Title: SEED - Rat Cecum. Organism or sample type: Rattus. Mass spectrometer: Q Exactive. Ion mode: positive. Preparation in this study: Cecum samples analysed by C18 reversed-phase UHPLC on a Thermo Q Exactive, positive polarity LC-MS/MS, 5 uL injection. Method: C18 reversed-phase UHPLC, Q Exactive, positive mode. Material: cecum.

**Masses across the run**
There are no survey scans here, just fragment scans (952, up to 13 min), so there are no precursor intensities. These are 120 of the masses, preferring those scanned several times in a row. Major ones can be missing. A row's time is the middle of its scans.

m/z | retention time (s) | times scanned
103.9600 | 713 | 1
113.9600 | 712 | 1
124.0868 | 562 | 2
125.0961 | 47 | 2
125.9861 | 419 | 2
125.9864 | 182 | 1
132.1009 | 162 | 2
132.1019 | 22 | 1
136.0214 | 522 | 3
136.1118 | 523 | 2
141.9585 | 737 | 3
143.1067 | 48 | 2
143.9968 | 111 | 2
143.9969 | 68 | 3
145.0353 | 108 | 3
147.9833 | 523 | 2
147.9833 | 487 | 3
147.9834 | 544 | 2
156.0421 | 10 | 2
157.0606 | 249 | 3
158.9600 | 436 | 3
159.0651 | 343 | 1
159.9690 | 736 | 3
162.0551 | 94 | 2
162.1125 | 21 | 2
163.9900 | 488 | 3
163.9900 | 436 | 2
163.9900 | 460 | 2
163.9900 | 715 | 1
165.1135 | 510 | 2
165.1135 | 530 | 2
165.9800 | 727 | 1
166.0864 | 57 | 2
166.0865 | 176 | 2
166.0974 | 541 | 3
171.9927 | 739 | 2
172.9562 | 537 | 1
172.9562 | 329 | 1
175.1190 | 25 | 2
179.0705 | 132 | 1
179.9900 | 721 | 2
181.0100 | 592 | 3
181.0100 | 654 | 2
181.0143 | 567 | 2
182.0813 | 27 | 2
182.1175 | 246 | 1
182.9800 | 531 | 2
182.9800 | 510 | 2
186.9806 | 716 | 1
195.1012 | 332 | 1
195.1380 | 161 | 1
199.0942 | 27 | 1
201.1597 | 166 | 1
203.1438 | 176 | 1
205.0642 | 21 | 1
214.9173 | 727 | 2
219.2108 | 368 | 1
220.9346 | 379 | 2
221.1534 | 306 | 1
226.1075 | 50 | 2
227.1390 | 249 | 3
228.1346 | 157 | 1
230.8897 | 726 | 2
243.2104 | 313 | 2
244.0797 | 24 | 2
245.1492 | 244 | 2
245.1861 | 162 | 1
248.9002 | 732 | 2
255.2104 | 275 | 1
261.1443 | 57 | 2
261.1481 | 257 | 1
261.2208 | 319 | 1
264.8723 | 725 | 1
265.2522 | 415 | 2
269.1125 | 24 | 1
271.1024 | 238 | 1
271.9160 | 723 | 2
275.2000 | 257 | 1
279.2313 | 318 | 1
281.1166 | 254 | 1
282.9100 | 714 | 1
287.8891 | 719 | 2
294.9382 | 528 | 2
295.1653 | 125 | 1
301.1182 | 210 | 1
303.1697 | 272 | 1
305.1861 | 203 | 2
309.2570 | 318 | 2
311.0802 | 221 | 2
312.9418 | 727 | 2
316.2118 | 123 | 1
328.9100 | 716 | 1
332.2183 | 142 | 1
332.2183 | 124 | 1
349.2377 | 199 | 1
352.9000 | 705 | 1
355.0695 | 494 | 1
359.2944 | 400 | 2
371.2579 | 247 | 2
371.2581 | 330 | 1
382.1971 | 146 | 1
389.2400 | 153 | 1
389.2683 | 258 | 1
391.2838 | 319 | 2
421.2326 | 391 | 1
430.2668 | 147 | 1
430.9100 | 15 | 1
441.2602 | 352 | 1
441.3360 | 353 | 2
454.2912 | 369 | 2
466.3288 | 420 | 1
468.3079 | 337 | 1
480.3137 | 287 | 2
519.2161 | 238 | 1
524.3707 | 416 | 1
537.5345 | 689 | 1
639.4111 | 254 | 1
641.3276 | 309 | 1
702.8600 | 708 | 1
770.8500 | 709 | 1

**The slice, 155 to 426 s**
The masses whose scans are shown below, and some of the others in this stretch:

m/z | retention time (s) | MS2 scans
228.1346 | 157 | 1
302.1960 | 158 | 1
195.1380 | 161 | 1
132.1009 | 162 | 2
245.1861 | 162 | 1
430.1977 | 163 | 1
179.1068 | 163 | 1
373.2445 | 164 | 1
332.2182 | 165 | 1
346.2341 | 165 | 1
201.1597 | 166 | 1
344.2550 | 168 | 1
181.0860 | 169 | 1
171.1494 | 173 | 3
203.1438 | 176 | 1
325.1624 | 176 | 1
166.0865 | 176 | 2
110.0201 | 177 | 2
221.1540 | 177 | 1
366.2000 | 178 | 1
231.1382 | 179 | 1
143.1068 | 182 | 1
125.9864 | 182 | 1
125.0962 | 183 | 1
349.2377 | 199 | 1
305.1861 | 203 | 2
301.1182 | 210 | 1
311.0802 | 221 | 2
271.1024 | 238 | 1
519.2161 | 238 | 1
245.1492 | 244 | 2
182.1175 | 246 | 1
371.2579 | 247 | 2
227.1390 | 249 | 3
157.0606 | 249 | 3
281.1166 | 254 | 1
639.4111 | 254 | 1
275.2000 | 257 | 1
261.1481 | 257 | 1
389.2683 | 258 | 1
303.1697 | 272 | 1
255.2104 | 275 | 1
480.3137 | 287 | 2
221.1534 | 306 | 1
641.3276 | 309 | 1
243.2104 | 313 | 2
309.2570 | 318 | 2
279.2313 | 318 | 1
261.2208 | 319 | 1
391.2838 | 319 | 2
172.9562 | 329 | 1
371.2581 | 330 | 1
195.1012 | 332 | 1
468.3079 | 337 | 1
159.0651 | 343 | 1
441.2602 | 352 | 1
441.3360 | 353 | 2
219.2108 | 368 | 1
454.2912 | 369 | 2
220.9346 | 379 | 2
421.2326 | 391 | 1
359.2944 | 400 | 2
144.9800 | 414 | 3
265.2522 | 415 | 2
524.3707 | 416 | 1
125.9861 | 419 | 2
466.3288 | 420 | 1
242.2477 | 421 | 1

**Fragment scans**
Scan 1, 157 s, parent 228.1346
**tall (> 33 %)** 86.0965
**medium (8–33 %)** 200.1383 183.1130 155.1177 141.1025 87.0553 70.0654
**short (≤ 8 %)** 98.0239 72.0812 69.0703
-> Tentative composition C10H18N3O3+. Another ion of the same compound would help confirm this. Estimated probability 0.73.
Assigned peaks: 200.1383 = C9H18N3O2+ loss of CO | 183.1130 = C9H15N2O2+ loss of CH3NO | 155.1177 = C8H15N2O+ loss of C2H3NO2 | 141.1025 = C7H13N2O+ loss of C3H5NO2 | 87.0553 = C3H7N2O+ | 86.0965 = C5H12N+ | 70.0654 = C4H8N+ | 69.0703 = C5H9+

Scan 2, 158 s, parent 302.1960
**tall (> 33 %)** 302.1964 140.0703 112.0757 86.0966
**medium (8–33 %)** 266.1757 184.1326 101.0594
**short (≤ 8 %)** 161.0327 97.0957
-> Tentative composition C15H28NO5+. Estimated probability 0.72.
Assigned peaks: 302.1964 = C15H28NO5+ (precursor) | 266.1757 = C15H24NO3+ loss of 2 H2O | 184.1326 = C10H18NO2+ | 140.0703 = C7H10NO2+ | 112.0757 = C6H10NO+ | 101.0594 = C5H9O2+ | 86.0966 = C5H12N+

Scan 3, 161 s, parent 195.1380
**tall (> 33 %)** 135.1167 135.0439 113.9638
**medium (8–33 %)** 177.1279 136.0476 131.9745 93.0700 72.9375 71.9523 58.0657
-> Likely formula C12H18O2 ([M+H]+, ion C12H19O2+).

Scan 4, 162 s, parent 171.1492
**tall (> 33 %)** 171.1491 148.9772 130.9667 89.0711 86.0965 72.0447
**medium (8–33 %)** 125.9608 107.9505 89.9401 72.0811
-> Tentative composition C9H19N2O+.

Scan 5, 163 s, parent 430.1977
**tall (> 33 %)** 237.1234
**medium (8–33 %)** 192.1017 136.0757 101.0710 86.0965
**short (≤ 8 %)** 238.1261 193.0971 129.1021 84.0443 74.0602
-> Likely Thr-Tyr-Phe, CC(O)C(N)C(=O)NC(Cc1ccc(O)cc1)C(=O)NC(Cc1ccccc1)C(=O)O or a close isomer (C22H27N3O6, [M+H]+). Estimated probability 0.73.
Assigned peaks: 237.1234 = C12H17N2O3+ | 193.0971 = C10H13N2O2+ | 192.1017 = C11H14NO2+ | 136.0757 = C8H10NO+ | 129.1021 = C6H13N2O+ | 101.0710 = C4H9N2O+ | 86.0965 = C5H12N+ | 84.0443 = C4H6NO+ | 74.0602 = C3H8NO+

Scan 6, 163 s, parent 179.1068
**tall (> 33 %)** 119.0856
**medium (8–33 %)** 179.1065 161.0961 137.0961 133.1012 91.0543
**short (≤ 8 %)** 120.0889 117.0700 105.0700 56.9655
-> Likely formula C11H14O2 ([M+H]+, ion C11H15O2+). Estimated probability 0.79.
Assigned peaks: 179.1065 = C11H15O2+ (precursor) | 161.0961 = C11H13O+ loss of H2O | 137.0961 = C9H13O+ loss of C2H2O | 133.1012 = C10H13+ loss of CH2O2 | 119.0856 = C9H11+ loss of C2H4O2 | 117.0700 = C9H9+ loss of C2H6O2 | 105.0700 = C8H9+ loss of C3H6O2 | 91.0543 = C7H7+ loss of C4H8O2

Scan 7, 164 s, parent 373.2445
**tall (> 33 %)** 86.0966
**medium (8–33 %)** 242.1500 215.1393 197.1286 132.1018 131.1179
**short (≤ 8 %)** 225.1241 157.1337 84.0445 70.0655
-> Tentatively Gln-Leu-Ile, CCC(C)C(NC(=O)C(CC(C)C)NC(=O)C(N)CCC(N)=O)C(=O)O or a related isomer (C17H32N4O5, [M+H]+). Estimated probability 0.51. Class: Carboxylic acids and derivatives.
Assigned peaks: 242.1500 = C11H20N3O3+ | 225.1241 = C11H17N2O3+ | 215.1393 = C10H19N2O3+ | 197.1286 = C10H17N2O2+ | 157.1337 = C8H17N2O+ | 132.1018 = C6H14NO2+ | 131.1179 = C6H15N2O+ | 86.0966 = C5H12N+ | 84.0445 = C4H6NO+ | 70.0655 = C4H8N+

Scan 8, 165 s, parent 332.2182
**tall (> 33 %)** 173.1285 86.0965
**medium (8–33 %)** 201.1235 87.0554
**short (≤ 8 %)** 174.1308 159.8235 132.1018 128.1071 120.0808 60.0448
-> Likely formula C15H29N3O5 ([M+H]+, ion C15H30N3O5+). Estimated probability 0.99. Class: Carboxylic acids and derivatives.
Assigned peaks: 201.1235 = C9H17N2O3+ | 173.1285 = C8H17N2O2+ | 132.1018 = C6H14NO2+ | 120.0808 = C8H10N+ | 87.0554 = C3H7N2O+ | 86.0965 = C5H12N+ | 60.0448 = C2H6NO+
Ranked candidates for C15H29N3O5 [M+H]+: Ser-Ile-Ile, CCC(C)C(NC(=O)C(NC(=O)C(N)CO)C(C)CC)C(=O)O (0.16) | Ser-Ile-Leu, CCC(C)C(NC(=O)C(N)CO)C(=O)NC(CC(C)C)C(=O)O (0.10) | Ser-Leu-Leu, CC(C)CC(NC(=O)C(CC(C)C)NC(=O)C(N)CO)C(=O)O (0.04) | Ser-Leu-Ile, CCC(C)C(NC(=O)C(CC(C)C)NC(=O)C(N)CO)C(=O)O (0.04) | other (0.66)

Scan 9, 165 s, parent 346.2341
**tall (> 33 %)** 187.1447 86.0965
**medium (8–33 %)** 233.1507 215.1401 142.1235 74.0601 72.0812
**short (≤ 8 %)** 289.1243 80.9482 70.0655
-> Likely formula C16H31N3O5 ([M+H]+, ion C16H32N3O5+). Estimated probability 0.96. Class: Polypeptides.
Assigned peaks: 187.1447 = C9H19N2O2+ | 142.1235 = C8H16NO+ | 86.0965 = C5H12N+ | 74.0601 = C3H8NO+ | 72.0812 = C4H10N+ | 70.0655 = C4H8N+
Ranked candidates for C16H31N3O5 [M+H]+: Thr-Ile-Ile, CCC(C)C(NC(=O)C(NC(=O)C(N)C(C)O)C(C)CC)C(=O)O (0.13) | Thr-Ile-Leu, CCC(C)C(NC(=O)C(N)C(C)O)C(=O)NC(CC(C)C)C(=O)O (0.07) | Thr-Leu-Ile, CCC(C)C(NC(=O)C(CC(C)C)NC(=O)C(N)C(C)O)C(=O)O (0.05) | other (0.75)

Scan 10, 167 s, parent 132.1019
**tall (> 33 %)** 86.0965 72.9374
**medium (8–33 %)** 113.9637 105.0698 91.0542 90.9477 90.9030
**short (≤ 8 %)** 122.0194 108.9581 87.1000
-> Likely formula C6H13NO2 ([M+H]+, ion C6H14NO2+). Some main peaks are unassigned, so the spectrum may be mixed.

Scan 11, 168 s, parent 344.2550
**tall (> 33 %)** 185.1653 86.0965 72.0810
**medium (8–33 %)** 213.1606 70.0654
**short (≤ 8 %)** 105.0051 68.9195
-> Likely formula C17H33N3O4 ([M+H]+, ion C17H34N3O4+). Estimated probability 0.98. Class: Polypeptides.
Assigned peaks: 213.1606 = C11H21N2O2+ | 185.1653 = C10H21N2O+ | 86.0965 = C5H12N+ | 72.0810 = C4H10N+ | 70.0654 = C4H8N+
Ranked candidates for C17H33N3O4 [M+H]+: Val-Ile-Ile, CCC(C)C(NC(=O)C(NC(=O)C(N)C(C)C)C(C)CC)C(=O)O (0.06) | Val-Ile-Leu, CCC(C)C(NC(=O)C(N)C(C)C)C(=O)NC(CC(C)C)C(=O)O (0.04) | Val-Leu-Ile, CCC(C)C(NC(=O)C(CC(C)C)NC(=O)C(N)C(C)C)C(=O)O (0.03) | other (0.87)

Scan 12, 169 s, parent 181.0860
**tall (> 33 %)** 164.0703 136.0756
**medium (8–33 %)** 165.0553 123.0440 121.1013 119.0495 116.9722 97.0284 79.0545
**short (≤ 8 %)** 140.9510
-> Tentative composition C10H13O3+. This scan alone may not settle the call. Some main peaks are unassigned, so the spectrum may be mixed.

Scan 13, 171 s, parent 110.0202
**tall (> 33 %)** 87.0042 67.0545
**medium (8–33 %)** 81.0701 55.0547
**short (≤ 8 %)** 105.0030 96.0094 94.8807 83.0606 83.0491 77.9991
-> Likely inorganic or metal-containing ion. This scan alone may not settle the call. Estimated probability 0.90.

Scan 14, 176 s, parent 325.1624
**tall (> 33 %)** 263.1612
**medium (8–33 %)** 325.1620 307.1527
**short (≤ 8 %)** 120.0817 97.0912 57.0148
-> Tentative composition C15H26NaO6+. Estimated probability 0.73.
Assigned peaks: 325.1620 = C15H26NaO6+ (precursor) | 307.1527 = C15H24NaO5+ loss of H2O | 263.1612 = C14H24NaO3+ loss of CH2O3

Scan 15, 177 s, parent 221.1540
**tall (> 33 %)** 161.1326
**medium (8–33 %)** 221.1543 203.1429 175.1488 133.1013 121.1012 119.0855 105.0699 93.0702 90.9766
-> Likely formula C14H20O2 ([M+H]+, ion C14H21O2+). Estimated probability 0.83.
Assigned peaks: 221.1543 = C14H21O2+ (precursor) | 203.1429 = C14H19O+ loss of H2O | 175.1488 = C13H19+ loss of CH2O2 | 161.1326 = C12H17+ loss of C2H4O2 | 133.1013 = C10H13+ loss of C4H8O2 | 121.1012 = C9H13+ | 119.0855 = C9H11+ | 105.0699 = C8H9+ | 93.0702 = C7H9+

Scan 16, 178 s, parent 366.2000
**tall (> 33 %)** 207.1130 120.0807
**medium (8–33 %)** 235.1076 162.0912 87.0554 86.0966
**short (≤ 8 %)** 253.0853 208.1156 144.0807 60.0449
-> Likely formula C18H27N3O5 ([M+H]+, ion C18H28N3O5+). Estimated probability 1.00. Class: Polypeptides.
Assigned peaks: 235.1076 = C12H15N2O3+ | 207.1130 = C11H15N2O2+ | 162.0912 = C10H12NO+ | 120.0807 = C8H10N+ | 87.0554 = C3H7N2O+ | 86.0966 = C5H12N+
Ranked candidates for C18H27N3O5 [M+H]+: Ser-Phe-Leu, CC(C)CC(NC(=O)C(Cc1ccccc1)NC(=O)C(N)CO)C(=O)O (0.20) | Ser-Phe-Ile, CCC(C)C(NC(=O)C(Cc1ccccc1)NC(=O)C(N)CO)C(=O)O (0.14) | other (0.66)

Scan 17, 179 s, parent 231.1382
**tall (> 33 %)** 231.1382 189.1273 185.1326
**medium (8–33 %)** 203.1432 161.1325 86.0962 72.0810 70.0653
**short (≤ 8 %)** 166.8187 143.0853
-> Losses from the precursor: C2H2O to 189.1273, CH2O2 to 185.1326. By mass alone: 161.1325 C12H17+, 143.0853 C11H11+, 86.0962 C5H12N+, 72.0810 C4H10N+, 70.0653 C4H8N+. Commonly read as 70.0653 (proline immonium), though other structures fit.

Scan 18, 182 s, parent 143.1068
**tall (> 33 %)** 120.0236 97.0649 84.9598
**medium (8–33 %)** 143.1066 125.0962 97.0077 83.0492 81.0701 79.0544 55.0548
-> Tentative composition C8H15O2+. Some main peaks are unassigned, so the spectrum may be mixed.

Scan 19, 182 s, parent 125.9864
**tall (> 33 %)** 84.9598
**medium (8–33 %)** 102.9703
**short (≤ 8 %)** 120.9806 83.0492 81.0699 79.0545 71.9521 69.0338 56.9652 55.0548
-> Unassigned.

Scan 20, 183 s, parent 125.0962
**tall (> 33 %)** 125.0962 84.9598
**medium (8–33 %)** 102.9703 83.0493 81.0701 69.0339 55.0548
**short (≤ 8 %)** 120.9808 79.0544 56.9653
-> Likely formula C8H12O ([M+H]+, ion C8H13O+). Some main peaks are unassigned, so the spectrum may be mixed.

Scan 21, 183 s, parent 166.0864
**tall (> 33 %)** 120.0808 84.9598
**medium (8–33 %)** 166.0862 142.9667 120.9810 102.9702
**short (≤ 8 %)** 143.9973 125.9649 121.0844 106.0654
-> The ion is C9H12NO2+. Some main peaks are unassigned, so the spectrum may be mixed.

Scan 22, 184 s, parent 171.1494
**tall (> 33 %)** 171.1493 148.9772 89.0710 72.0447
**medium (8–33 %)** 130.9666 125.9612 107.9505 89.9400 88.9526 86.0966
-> Tentative composition C9H19N2O+.

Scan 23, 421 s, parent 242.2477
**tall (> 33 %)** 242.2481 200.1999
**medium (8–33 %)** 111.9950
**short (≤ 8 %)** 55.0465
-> Likely formula C15H31NO ([M+H]+, ion C15H32NO+). Estimated probability 0.72.
Assigned peaks: 242.2481 = C15H32NO+ (precursor) | 200.1999 = C12H26NO+ loss of C3H6
Ranked candidates for C15H31NO [M+H]+: N-(propan-2-yl)dodecanamide, CCCCCCCCCCCC(=O)NC(C)C (0.12) | N-propyldodecanamide, CCCCCCCCCCCC(=O)NCCC (0.06) | other (0.82)

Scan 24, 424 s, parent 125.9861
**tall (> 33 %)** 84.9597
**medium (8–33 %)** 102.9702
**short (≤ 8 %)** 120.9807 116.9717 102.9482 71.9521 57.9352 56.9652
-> Likely inorganic or metal-containing ion. Estimated probability 0.80.

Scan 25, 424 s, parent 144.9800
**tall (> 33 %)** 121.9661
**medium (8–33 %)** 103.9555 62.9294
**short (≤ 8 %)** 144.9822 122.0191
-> Likely inorganic or metal-containing ion. This scan alone may not settle the call. Estimated probability 0.78.

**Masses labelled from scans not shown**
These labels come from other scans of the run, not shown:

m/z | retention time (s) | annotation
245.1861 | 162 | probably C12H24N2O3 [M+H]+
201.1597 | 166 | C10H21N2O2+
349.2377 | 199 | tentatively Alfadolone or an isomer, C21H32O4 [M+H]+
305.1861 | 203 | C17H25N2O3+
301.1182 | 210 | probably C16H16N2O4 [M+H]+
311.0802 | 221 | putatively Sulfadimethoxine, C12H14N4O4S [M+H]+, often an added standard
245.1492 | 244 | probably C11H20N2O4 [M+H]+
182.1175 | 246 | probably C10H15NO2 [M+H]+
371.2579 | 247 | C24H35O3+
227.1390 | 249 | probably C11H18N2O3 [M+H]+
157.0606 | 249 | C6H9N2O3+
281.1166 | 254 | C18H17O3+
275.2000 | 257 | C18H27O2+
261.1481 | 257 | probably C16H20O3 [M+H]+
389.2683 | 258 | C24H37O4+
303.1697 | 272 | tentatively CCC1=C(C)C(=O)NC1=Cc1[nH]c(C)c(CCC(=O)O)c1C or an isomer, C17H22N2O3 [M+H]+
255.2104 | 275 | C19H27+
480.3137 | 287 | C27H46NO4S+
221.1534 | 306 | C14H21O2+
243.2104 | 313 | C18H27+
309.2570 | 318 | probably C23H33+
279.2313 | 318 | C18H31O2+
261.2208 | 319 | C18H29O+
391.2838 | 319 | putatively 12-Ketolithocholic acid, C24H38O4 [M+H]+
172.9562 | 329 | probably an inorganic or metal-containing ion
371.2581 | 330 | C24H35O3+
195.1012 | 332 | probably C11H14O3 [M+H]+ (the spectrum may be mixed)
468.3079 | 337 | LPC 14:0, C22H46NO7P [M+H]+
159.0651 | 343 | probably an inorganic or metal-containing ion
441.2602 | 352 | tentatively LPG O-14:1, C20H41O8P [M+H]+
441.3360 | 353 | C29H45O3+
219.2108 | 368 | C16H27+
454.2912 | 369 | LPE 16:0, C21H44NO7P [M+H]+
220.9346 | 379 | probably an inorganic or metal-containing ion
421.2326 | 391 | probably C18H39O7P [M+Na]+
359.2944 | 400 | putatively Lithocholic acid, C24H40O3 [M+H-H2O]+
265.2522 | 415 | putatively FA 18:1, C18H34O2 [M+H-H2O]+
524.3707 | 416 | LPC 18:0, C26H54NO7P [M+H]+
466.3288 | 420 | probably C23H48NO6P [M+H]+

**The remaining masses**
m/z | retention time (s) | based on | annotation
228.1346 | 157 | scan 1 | tentatively C10H18N3O3+
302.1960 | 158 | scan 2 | tentatively C15H28NO5+
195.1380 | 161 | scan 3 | probably C12H18O2 [M+H]+
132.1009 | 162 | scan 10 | probably C6H13NO2 [M+H]+ (the spectrum may be mixed)
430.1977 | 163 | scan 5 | likely Thr-Tyr-Phe or an isomer, C22H27N3O6 [M+H]+
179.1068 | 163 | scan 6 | probably C11H14O2 [M+H]+
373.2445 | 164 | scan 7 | tentatively Gln-Leu-Ile or an isomer, C17H32N4O5 [M+H]+
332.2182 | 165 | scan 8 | probably C15H29N3O5 [M+H]+
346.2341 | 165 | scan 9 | probably C16H31N3O5 [M+H]+
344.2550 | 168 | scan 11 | probably C17H33N3O4 [M+H]+
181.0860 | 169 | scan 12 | tentatively C10H13O3+ (the spectrum may be mixed)
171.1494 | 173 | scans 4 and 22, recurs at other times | tentatively C9H19N2O+ (perhaps background, or a peak's tail)
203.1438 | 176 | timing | probably [M+H-H2O]+ of the molecule that gives 221.1540 (C14H20O2)
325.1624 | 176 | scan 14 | tentatively C15H26NaO6+
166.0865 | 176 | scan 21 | probably C9H12NO2+ (the spectrum may be mixed)
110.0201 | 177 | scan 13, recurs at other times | probably an inorganic or metal-containing ion (perhaps background, or a peak's tail)
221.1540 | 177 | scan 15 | probably C14H20O2 [M+H]+
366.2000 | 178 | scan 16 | probably C18H27N3O5 [M+H]+
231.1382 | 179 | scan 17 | not assigned
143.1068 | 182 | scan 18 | tentatively C8H15O2+ (the spectrum may be mixed)
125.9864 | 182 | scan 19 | not assigned
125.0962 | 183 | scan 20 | probably C8H12O [M+H]+ (the spectrum may be mixed)
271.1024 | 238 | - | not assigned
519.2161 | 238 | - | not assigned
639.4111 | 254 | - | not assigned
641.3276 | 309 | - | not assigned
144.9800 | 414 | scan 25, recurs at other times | probably an inorganic or metal-containing ion (perhaps background, or a peak's tail)
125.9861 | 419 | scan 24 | probably an inorganic or metal-containing ion
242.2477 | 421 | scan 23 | probably C15H31NO [M+H]+

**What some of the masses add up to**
- At 177 s, 2 masses probably come from one molecule, C14H20O2: 221.1540 [M+H]+ and 203.1438 [M+H-H2O]+.